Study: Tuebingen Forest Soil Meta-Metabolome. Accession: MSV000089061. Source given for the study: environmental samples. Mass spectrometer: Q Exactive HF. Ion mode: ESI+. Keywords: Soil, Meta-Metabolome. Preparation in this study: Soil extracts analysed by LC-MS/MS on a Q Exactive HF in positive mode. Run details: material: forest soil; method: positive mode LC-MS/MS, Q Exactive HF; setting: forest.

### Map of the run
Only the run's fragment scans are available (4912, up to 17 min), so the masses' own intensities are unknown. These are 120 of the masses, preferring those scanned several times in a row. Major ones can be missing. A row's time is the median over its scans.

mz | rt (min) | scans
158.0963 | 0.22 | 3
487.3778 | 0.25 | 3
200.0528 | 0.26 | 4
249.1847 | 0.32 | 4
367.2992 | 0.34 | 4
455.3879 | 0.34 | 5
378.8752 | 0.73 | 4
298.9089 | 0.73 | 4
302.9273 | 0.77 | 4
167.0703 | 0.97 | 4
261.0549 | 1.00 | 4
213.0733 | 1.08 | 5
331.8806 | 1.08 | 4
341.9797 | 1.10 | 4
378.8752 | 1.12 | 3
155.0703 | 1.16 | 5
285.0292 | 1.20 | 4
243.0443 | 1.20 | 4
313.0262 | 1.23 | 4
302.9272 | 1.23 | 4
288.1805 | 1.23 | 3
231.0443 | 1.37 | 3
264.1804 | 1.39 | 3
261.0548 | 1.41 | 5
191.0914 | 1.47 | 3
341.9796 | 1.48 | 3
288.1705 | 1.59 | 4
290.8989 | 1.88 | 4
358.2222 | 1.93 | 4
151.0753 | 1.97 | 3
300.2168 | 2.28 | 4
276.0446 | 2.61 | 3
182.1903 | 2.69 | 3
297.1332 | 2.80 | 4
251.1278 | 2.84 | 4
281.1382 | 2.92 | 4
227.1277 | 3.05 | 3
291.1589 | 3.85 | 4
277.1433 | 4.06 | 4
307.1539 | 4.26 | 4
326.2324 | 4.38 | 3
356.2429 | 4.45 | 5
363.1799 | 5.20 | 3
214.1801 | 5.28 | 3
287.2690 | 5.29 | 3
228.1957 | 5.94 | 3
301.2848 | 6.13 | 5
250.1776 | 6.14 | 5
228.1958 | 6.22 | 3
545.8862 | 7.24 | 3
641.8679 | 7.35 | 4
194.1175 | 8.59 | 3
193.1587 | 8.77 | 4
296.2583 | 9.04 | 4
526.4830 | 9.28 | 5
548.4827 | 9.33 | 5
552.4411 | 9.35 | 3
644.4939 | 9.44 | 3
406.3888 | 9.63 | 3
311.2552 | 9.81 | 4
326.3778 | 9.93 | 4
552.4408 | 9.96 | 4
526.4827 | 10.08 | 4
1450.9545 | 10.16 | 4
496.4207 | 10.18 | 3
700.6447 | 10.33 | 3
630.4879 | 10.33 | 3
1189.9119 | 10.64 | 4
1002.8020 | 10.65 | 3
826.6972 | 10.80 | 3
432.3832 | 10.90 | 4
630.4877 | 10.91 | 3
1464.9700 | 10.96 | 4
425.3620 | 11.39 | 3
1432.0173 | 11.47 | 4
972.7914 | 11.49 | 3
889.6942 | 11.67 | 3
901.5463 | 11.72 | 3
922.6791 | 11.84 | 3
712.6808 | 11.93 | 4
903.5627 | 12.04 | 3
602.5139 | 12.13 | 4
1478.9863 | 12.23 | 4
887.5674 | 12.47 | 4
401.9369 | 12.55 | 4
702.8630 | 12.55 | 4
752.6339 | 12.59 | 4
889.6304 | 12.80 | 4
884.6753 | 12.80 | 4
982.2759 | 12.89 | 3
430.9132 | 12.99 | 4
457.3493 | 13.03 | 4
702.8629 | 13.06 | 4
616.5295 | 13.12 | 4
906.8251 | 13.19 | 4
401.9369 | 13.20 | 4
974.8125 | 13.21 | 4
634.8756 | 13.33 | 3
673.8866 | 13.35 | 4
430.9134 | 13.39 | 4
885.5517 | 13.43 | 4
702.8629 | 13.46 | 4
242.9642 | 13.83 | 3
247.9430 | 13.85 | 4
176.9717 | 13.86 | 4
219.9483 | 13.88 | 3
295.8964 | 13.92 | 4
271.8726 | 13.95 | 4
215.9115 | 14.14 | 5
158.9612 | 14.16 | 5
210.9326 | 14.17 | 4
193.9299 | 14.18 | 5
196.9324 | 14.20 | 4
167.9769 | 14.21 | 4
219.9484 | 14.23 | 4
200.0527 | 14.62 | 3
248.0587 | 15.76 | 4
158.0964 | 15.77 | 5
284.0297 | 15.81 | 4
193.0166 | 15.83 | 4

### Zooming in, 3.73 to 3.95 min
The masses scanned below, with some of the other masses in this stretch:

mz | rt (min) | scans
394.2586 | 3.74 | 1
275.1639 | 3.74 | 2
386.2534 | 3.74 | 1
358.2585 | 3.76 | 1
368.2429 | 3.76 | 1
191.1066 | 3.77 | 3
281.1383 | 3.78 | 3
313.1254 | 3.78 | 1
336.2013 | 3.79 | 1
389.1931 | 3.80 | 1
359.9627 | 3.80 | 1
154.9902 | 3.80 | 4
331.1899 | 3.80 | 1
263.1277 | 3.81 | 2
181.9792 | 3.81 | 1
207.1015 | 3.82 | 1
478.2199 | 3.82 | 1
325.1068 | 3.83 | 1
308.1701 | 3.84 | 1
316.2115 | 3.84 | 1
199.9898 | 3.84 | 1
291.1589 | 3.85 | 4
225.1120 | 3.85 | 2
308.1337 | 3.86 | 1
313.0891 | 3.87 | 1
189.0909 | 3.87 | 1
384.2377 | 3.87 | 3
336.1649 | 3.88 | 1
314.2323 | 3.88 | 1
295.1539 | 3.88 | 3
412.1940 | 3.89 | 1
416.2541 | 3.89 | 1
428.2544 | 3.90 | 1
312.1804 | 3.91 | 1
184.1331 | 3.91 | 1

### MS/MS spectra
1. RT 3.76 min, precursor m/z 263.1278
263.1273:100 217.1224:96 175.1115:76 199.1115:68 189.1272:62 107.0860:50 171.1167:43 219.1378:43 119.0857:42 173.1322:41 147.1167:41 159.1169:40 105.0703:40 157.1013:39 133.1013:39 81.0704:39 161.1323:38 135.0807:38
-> Ion formula C15H19O4+; adduct and structure open. Estimated probability 1.00.
Peaks:
- 81.0704 C6H9+ loss of C9H10O4
- 105.0703 C8H9+ loss of C7H10O4
- 107.0860 C8H11+ loss of C7H8O4
- 119.0857 C9H11+ loss of C6H8O4
- 135.0807 C9H11O+ loss of C6H8O3
- 147.1167 C11H15+ loss of C4H4O4
- 157.1013 C12H13+ loss of C3H6O4
- 159.1169 C12H15+ loss of C3H4O4
- 161.1323 C12H17+ loss of C3H2O4
- 171.1167 C13H15+ loss of C2H4O4
- 173.1322 C13H17+ loss of C2H2O4
- 175.1115 C12H15O+ loss of C3H4O3
- 189.1272 C13H17O+ loss of C2H2O3
- 199.1115 C14H15O+ loss of CH2O2 + H2O
- 217.1224 C14H17O2+ loss of CH2O2
- 219.1378 C14H19O2+ loss of CO2
- 263.1273 C15H19O4+ precursor

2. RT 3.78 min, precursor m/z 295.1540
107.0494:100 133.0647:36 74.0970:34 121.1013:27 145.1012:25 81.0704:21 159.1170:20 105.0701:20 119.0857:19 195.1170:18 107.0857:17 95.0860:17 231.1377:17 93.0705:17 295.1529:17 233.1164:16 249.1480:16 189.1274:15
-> C16H23O5+; most likely C16H22O5 as [M+H]+. No structure assigned. Estimated probability 0.95.
Peaks:
- 81.0704 C6H9+
- 93.0705 C7H9+
- 95.0860 C7H11+
- 105.0701 C8H9+ loss of C8H14O5
- 107.0494 C7H7O+ loss of C9H16O4
- 107.0857 C8H11+ loss of C8H12O5
- 119.0857 C9H11+ loss of C7H12O5
- 133.0647 C9H9O+ loss of C7H14O4
- 145.1012 C11H13+ loss of C5H10O5
- 159.1170 C12H15+ loss of C4H8O5
- 189.1274 C13H17O+ loss of C3H6O4
- 195.1170 C15H15+
- 231.1377 C15H19O2+ loss of CH2O2 + H2O
- 295.1529 C16H23O5+ precursor

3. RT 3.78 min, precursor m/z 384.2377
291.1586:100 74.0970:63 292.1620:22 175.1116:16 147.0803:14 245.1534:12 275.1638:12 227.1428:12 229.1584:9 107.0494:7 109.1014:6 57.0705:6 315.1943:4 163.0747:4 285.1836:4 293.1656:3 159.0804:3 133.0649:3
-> Ion formula probably C20H34NO6+.

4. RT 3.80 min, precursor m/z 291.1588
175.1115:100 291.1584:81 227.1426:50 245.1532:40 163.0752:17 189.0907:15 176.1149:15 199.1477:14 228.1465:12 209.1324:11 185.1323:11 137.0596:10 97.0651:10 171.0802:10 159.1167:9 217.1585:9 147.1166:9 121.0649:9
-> C17H23O4+; most likely C17H22O4 as [M+H]+. No structure assigned. Estimated probability 0.93.
Peaks:
- 97.0651 C6H9O+ loss of C11H14O3
- 121.0649 C8H9O+ loss of C9H14O3
- 137.0596 C8H9O2+ loss of C9H14O2
- 147.1166 C11H15+ loss of C6H8O4
- 159.1167 C12H15+ loss of C5H8O4
- 163.0752 C10H11O2+ loss of C7H12O2
- 171.0802 C12H11O+ loss of C5H12O3
- 175.1115 C12H15O+ loss of C5H8O3
- 185.1323 C14H17+ loss of C3H6O4
- 189.0907 C12H13O2+ loss of C5H10O2
- 199.1477 C15H19+ loss of C2H4O4
- 209.1324 C16H17+
- 217.1585 C15H21O+ loss of C2H2O3
- 227.1426 C16H19O+ loss of CH2O2 + H2O
- 245.1532 C16H21O2+ loss of CH2O2
- 291.1584 C17H23O4+ precursor

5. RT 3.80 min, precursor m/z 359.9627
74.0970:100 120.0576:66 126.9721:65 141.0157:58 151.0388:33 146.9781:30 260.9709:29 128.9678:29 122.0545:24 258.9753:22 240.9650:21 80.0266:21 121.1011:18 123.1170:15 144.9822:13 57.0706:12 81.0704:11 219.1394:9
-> Likely inorganic or metal-containing ion. A better scan would help confirm this. Estimated probability 0.78.

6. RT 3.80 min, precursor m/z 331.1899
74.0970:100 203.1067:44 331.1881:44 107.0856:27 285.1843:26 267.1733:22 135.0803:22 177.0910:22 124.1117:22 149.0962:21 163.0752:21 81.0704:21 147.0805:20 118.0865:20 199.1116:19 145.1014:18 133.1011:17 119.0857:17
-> Ion formula C20H27O4+; adduct and structure open. Estimated probability 0.98.
Peaks:
- 81.0704 C6H9+
- 107.0856 C8H11+
- 119.0857 C9H11+
- 135.0803 C9H11O+ loss of C11H16O3
- 145.1014 C11H13+ loss of C9H14O4
- 147.0805 C10H11O+ loss of C10H16O3
- 149.0962 C10H13O+ loss of C10H14O3
- 163.0752 C10H11O2+ loss of C10H16O2
- 177.0910 C11H13O2+ loss of C9H14O2
- 199.1116 C14H15O+ loss of C6H12O3
- 203.1067 C13H15O2+ loss of C7H12O2
- 331.1881 C20H27O4+ precursor

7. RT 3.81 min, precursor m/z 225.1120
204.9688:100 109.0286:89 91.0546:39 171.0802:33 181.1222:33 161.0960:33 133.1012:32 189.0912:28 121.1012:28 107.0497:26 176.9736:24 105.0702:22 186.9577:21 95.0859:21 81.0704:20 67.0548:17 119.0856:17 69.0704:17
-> C12H17O4+; most likely C12H16O4 as [M+H]+. No structure assigned. Estimated probability 0.86.
Peaks:
- 67.0548 C5H7+ loss of C7H10O4
- 69.0704 C5H9+ loss of C7H8O4
- 81.0704 C6H9+ loss of C6H8O4
- 91.0546 C7H7+ loss of C5H10O4
- 95.0859 C7H11+ loss of C5H6O4
- 105.0702 C8H9+ loss of C4H8O4
- 107.0497 C7H7O+ loss of C5H10O3
- 109.0286 C6H5O2+ loss of C6H12O2
- 119.0856 C9H11+ loss of C3H6O4
- 161.0960 C11H13O+ loss of CH2O2 + H2O
- 171.0802 C12H11O+ loss of 3 H2O
- 181.1222 C11H17O2+ loss of CO2
- 189.0912 C12H13O2+ loss of 2 H2O

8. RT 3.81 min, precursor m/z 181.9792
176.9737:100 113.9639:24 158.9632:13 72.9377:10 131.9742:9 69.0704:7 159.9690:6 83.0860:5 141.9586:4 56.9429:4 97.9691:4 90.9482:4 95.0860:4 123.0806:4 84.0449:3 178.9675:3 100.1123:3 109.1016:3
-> Likely inorganic or metal-containing ion. Estimated probability 0.80.

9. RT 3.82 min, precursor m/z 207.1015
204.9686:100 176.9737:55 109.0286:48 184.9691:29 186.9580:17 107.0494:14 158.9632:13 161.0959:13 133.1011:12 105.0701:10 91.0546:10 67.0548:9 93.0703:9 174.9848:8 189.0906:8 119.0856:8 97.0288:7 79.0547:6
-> Elutes with scan 7, and the two masses fit one molecule, C12H16O4, as [M+H]+ there and [M+H-H2O]+ here. So this ion is probably C12H15O3+.

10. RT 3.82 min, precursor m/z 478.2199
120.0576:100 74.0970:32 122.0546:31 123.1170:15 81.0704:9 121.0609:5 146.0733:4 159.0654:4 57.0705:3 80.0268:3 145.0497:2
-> Small ions: 123.1170 C9H15+, 81.0704 C6H9+, 74.0970 C4H12N+.

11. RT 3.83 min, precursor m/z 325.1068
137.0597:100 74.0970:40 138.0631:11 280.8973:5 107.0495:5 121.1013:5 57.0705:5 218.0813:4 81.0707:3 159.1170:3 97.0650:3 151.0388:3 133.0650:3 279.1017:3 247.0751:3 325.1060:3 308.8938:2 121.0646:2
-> Ion formula probably C19H17O5+. Estimated probability 0.51.
Peaks:
- 57.0705 C4H9+
- 107.0495 C7H7O+
- 137.0597 C8H9O2+ loss of C11H8O3
- 325.1060 C19H17O5+ precursor

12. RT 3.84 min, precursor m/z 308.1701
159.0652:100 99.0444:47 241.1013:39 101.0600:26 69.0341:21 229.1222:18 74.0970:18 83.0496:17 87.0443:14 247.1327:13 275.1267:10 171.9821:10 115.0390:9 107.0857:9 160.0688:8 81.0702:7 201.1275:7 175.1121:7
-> Ion formula probably C13H26NO7+. A better scan would help confirm this. Estimated probability 0.76.
Peaks:
- 69.0341 C4H5O+
- 74.0970 C4H12N+
- 81.0702 C6H9+
- 83.0496 C5H7O+
- 87.0443 C4H7O2+
- 99.0444 C5H7O2+
- 101.0600 C5H9O2+
- 107.0857 C8H11+
- 115.0390 C5H7O3+ loss of C8H19NO4
- 159.0652 C7H11O4+ loss of C6H15NO3
- 175.1121 C12H15O+

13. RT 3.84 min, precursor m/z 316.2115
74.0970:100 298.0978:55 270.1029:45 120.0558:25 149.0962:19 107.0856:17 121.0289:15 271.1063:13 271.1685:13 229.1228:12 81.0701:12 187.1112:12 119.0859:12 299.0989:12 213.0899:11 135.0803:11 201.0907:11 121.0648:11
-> Ion formula probably C16H30NO5+. Estimated probability 0.85.
Peaks:
- 74.0970 C4H12N+
- 81.0701 C6H9+
- 107.0856 C8H11+
- 119.0859 C9H11+
- 121.0289 C7H5O2+
- 121.0648 C8H9O+
- 135.0803 C9H11O+
- 149.0962 C10H13O+
- 187.1112 C13H15O+
Possible structures for C16H26O5 [M+NH4]+ (probability):
- 0.21 Artemether, COC1OC2OC3(C)CCC4C(C)CCC(C1C)C24OO3
- 0.79 something else

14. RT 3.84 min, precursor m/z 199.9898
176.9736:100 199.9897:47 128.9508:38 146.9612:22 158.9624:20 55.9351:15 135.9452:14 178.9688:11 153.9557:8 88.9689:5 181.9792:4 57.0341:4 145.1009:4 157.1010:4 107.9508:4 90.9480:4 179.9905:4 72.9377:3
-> Likely inorganic or metal-containing ion. Estimated probability 0.80.

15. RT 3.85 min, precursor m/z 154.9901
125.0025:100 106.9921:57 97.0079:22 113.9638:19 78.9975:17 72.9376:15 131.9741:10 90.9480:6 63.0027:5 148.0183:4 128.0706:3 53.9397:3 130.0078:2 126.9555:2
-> Likely iron adduct ion: FeC4H7N2O+. A better scan would help confirm this. Estimated probability 0.89.

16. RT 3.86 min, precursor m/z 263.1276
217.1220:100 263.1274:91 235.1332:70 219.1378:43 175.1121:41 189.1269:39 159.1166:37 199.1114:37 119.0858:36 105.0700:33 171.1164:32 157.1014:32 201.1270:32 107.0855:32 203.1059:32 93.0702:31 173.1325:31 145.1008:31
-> C15H19O4+; most likely C15H18O4 as [M+H]+. No structure assigned. Estimated probability 0.83.
Peaks:
- 93.0702 C7H9+ loss of C8H10O4
- 105.0700 C8H9+ loss of C7H10O4
- 107.0855 C8H11+ loss of C7H8O4
- 119.0858 C9H11+ loss of C6H8O4
- 145.1008 C11H13+ loss of C4H6O4
- 157.1014 C12H13+ loss of C3H6O4
- 159.1166 C12H15+ loss of C3H4O4
- 171.1164 C13H15+ loss of C2H4O4
- 173.1325 C13H17+ loss of C2H2O4
- 175.1121 C12H15O+ loss of C3H4O3
- 189.1269 C13H17O+ loss of C2H2O3
- 199.1114 C14H15O+ loss of CH2O2 + H2O
- 201.1270 C14H17O+ loss of CH2O3
- 217.1220 C14H17O2+ loss of CH2O2
- 219.1378 C14H19O2+ loss of CO2
- 235.1332 C14H19O3+ loss of CO
- 263.1274 C15H19O4+ precursor

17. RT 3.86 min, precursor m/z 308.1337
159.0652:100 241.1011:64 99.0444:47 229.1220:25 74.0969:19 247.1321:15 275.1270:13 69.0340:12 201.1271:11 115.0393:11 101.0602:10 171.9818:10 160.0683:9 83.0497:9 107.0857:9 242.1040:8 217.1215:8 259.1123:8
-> Ion formula probably C12H22NO8+. Estimated probability 0.78.
Peaks:
- 69.0340 C4H5O+
- 74.0969 C4H12N+
- 83.0497 C5H7O+
- 99.0444 C5H7O2+
- 101.0602 C5H9O2+
- 107.0857 C8H11+
- 115.0393 C5H7O3+ loss of C7H15NO5
- 159.0652 C7H11O4+ loss of C5H11NO4

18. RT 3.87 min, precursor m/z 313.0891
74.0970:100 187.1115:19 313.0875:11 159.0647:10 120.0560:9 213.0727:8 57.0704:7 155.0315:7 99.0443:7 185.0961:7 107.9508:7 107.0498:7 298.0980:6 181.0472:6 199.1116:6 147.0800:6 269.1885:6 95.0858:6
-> Ion formula probably C12H18NaO8+. This ion alone may not settle the call. Some main peaks are unassigned, so the spectrum may be mixed.

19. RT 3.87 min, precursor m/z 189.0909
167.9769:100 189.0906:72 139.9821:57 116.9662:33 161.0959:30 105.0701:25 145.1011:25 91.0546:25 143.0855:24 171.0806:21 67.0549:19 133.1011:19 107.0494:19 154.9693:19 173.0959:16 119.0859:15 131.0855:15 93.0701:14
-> Elutes with scan 7, and the two masses fit one molecule, C12H16O4, as [M+H]+ there and [M+H-2H2O]+ here. So this ion is probably C12H13O2+.
Peaks:
- 67.0549 C5H7+ loss of C7H6O2
- 91.0546 C7H7+ loss of C5H6O2
- 93.0701 C7H9+ loss of C5H4O2
- 105.0701 C8H9+ loss of C4H4O2
- 107.0494 C7H7O+ loss of C5H6O
- 119.0859 C9H11+ loss of C3H2O2
- 131.0855 C10H11+ loss of C2H2O2
- 143.0855 C11H11+ loss of CH2O2
- 145.1011 C11H13+ loss of CO2
- 161.0959 C11H13O+ loss of CO
- 171.0806 C12H11O+ loss of H2O
- 189.0906 C12H13O2+ precursor

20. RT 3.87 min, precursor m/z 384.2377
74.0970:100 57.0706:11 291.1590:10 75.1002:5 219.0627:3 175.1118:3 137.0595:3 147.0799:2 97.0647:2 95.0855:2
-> Ion formula C20H34NO6+; adduct and structure open. Estimated probability 0.98.
Peaks:
- 57.0706 C4H9+
- 291.1590 C17H23O4+

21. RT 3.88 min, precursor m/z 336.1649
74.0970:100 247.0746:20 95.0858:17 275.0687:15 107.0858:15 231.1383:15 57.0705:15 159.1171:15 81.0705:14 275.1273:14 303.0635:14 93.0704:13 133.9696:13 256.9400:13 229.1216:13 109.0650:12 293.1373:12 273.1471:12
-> Ion formula probably C14H26NO8+. Estimated probability 0.54.
Peaks:
- 57.0705 C4H9+
- 74.0970 C4H12N+
- 81.0705 C6H9+
- 93.0704 C7H9+
- 95.0858 C7H11+
- 107.0858 C8H11+
- 109.0650 C7H9O+
- 159.1171 C12H15+

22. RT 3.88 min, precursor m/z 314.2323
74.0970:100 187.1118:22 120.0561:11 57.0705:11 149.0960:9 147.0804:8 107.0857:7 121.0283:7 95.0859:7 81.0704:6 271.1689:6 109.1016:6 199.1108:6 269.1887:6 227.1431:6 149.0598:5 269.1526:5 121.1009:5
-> Ion formula C17H32NO4+; adduct and structure open. Estimated probability 0.94.
Peaks:
- 57.0705 C4H9+
- 81.0704 C6H9+
- 95.0859 C7H11+
- 107.0857 C8H11+
- 109.1016 C8H13+
- 121.0283 C7H5O2+
- 147.0804 C10H11O+
- 149.0598 C9H9O2+
- 149.0960 C10H13O+

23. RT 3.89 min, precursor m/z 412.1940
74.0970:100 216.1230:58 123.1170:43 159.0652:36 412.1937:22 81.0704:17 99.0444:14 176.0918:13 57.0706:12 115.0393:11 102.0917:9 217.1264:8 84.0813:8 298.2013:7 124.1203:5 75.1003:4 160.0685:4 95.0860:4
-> Small ions: 159.0652 C7H11O4+, 123.1170 C9H15+, 115.0393 C5H7O3+, 102.0917 C5H12NO+, 99.0444 C5H7O2+, 84.0813 C5H10N+, 81.0704 C6H9+, 74.0970 C4H12N+.

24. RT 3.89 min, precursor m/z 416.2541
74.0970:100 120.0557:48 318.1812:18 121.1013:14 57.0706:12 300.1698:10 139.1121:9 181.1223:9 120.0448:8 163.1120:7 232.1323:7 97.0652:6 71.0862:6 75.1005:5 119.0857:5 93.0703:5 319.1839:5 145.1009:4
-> Ion formula probably C23H34N3O4+. Estimated probability 0.56.
Peaks:
- 57.0706 C4H9+
- 71.0862 C5H11+
- 74.0970 C4H12N+
- 93.0703 C7H9+
- 97.0652 C6H9O+
- 119.0857 C9H11+
- 120.0448 C7H6NO+
- 120.0557 C6H6N3+
- 139.1121 C9H15O+
- 145.1009 C11H13+
- 163.1120 C11H15O+
- 181.1223 C11H17O2+
- 318.1812 C17H24N3O3+ loss of C6H10O

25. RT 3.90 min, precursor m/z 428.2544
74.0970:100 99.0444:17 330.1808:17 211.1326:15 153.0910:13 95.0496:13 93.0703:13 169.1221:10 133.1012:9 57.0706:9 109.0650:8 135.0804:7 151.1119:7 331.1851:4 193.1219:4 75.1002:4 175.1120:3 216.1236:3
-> Small ions: 151.1119 C10H15O+, 135.0804 C9H11O+, 109.0650 C7H9O+, 99.0444 C5H7O2+, 95.0496 C6H7O+, 93.0703 C7H9+, 74.0970 C4H12N+. Formula candidates: C24H34N3O4+, score 0.49.

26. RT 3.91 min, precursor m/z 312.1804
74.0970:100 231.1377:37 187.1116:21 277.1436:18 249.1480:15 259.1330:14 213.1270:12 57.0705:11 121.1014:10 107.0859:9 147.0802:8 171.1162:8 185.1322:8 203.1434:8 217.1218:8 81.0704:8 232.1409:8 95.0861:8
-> Comes out with scan 2, and together they fit one molecule, C16H22O5, as [M+H]+ there and [M+NH4]+ here. The ion is then C16H26NO5+.
Peaks:
- 57.0705 C4H9+
- 81.0704 C6H9+
- 95.0861 C7H11+
- 107.0859 C8H11+
- 147.0802 C10H11O+ loss of C6H15NO4
- 171.1162 C13H15+
- 185.1322 C14H17+
- 187.1116 C13H15O+
- 203.1434 C14H19O+ loss of C2H7NO4
- 213.1270 C15H17O+
- 217.1218 C14H17O2+
- 231.1377 C15H19O2+
- 249.1480 C15H21O3+ loss of CH5NO2
- 259.1330 C16H19O3+ loss of 2 H2O + NH3
- 277.1436 C16H21O4+ loss of H2O + NH3

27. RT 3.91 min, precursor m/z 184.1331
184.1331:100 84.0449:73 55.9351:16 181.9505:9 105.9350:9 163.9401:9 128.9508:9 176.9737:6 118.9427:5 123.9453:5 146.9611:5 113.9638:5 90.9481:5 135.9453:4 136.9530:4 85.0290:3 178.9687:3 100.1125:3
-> C10H18NO2+; most likely C10H17NO2 as [M+H]+. No structure assigned. Estimated probability 0.83.
Peaks:
- 84.0449 C4H6NO+ loss of C6H12O
- 85.0290 C4H5O2+ loss of C6H13N
- 100.1125 C6H14N+ loss of C4H4O2
- 184.1331 C10H18NO2+ precursor

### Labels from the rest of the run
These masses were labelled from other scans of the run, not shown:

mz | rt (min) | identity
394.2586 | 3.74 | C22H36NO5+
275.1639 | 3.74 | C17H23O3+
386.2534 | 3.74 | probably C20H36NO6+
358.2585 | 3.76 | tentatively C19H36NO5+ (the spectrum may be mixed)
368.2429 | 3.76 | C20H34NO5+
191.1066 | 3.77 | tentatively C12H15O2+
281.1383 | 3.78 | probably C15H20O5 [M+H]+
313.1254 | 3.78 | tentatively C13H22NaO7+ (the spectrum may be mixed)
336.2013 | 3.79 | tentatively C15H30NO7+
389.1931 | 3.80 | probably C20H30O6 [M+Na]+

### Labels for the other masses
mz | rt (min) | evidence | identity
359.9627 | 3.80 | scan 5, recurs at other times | probably an inorganic or metal-containing ion (perhaps background, or a peak's tail)
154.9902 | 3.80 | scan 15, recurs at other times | probably an iron adduct ion (perhaps background, or a peak's tail)
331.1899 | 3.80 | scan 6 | C20H27O4+
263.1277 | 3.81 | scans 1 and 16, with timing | probably [M+H-H2O]+ of the molecule that gives 281.1383 (C15H20O5)
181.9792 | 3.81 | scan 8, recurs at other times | probably an inorganic or metal-containing ion (perhaps background, or a peak's tail)
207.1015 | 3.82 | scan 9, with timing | probably [M+H-H2O]+ of the molecule that gives 225.1120 (C12H16O4)
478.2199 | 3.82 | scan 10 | unknown
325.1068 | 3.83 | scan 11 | tentatively C19H17O5+
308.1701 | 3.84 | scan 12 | tentatively C13H26NO7+
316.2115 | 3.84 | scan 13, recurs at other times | tentatively C16H30NO5+ (perhaps background, or a peak's tail)
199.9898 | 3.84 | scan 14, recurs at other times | probably an inorganic or metal-containing ion (perhaps background, or a peak's tail)
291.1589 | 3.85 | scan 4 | probably C17H22O4 [M+H]+
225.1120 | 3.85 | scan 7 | probably C12H16O4 [M+H]+
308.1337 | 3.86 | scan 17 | tentatively C12H22NO8+
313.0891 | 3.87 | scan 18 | tentatively C12H18NaO8+ (the spectrum may be mixed)
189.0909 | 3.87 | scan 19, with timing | probably [M+H-2H2O]+ of the molecule that gives 225.1120 (C12H16O4)
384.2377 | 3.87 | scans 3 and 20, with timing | probably [M+NH4]+ of the molecule that gives 389.1931 (C20H30O6)
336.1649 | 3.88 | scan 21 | tentatively C14H26NO8+
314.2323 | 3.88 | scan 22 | C17H32NO4+
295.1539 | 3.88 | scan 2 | probably C16H22O5 [M+H]+
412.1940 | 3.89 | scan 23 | unknown
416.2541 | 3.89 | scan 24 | tentatively C23H34N3O4+
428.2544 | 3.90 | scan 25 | unknown
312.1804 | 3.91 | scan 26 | C16H26NO5+
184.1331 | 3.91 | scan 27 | probably C10H17NO2 [M+H]+

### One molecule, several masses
- At 3.78 min, 2 masses probably come from one molecule, C15H20O5: 281.1383 [M+H]+ and 263.1277 [M+H-H2O]+.
- At 3.80 min, 2 masses probably come from one molecule, C20H30O6: 389.1931 [M+Na]+ and 384.2377 [M+NH4]+.
- At 3.85 min, 3 masses probably come from one molecule, C12H16O4: 225.1120 [M+H]+, 207.1015 [M+H-H2O]+ and 189.0909 [M+H-2H2O]+.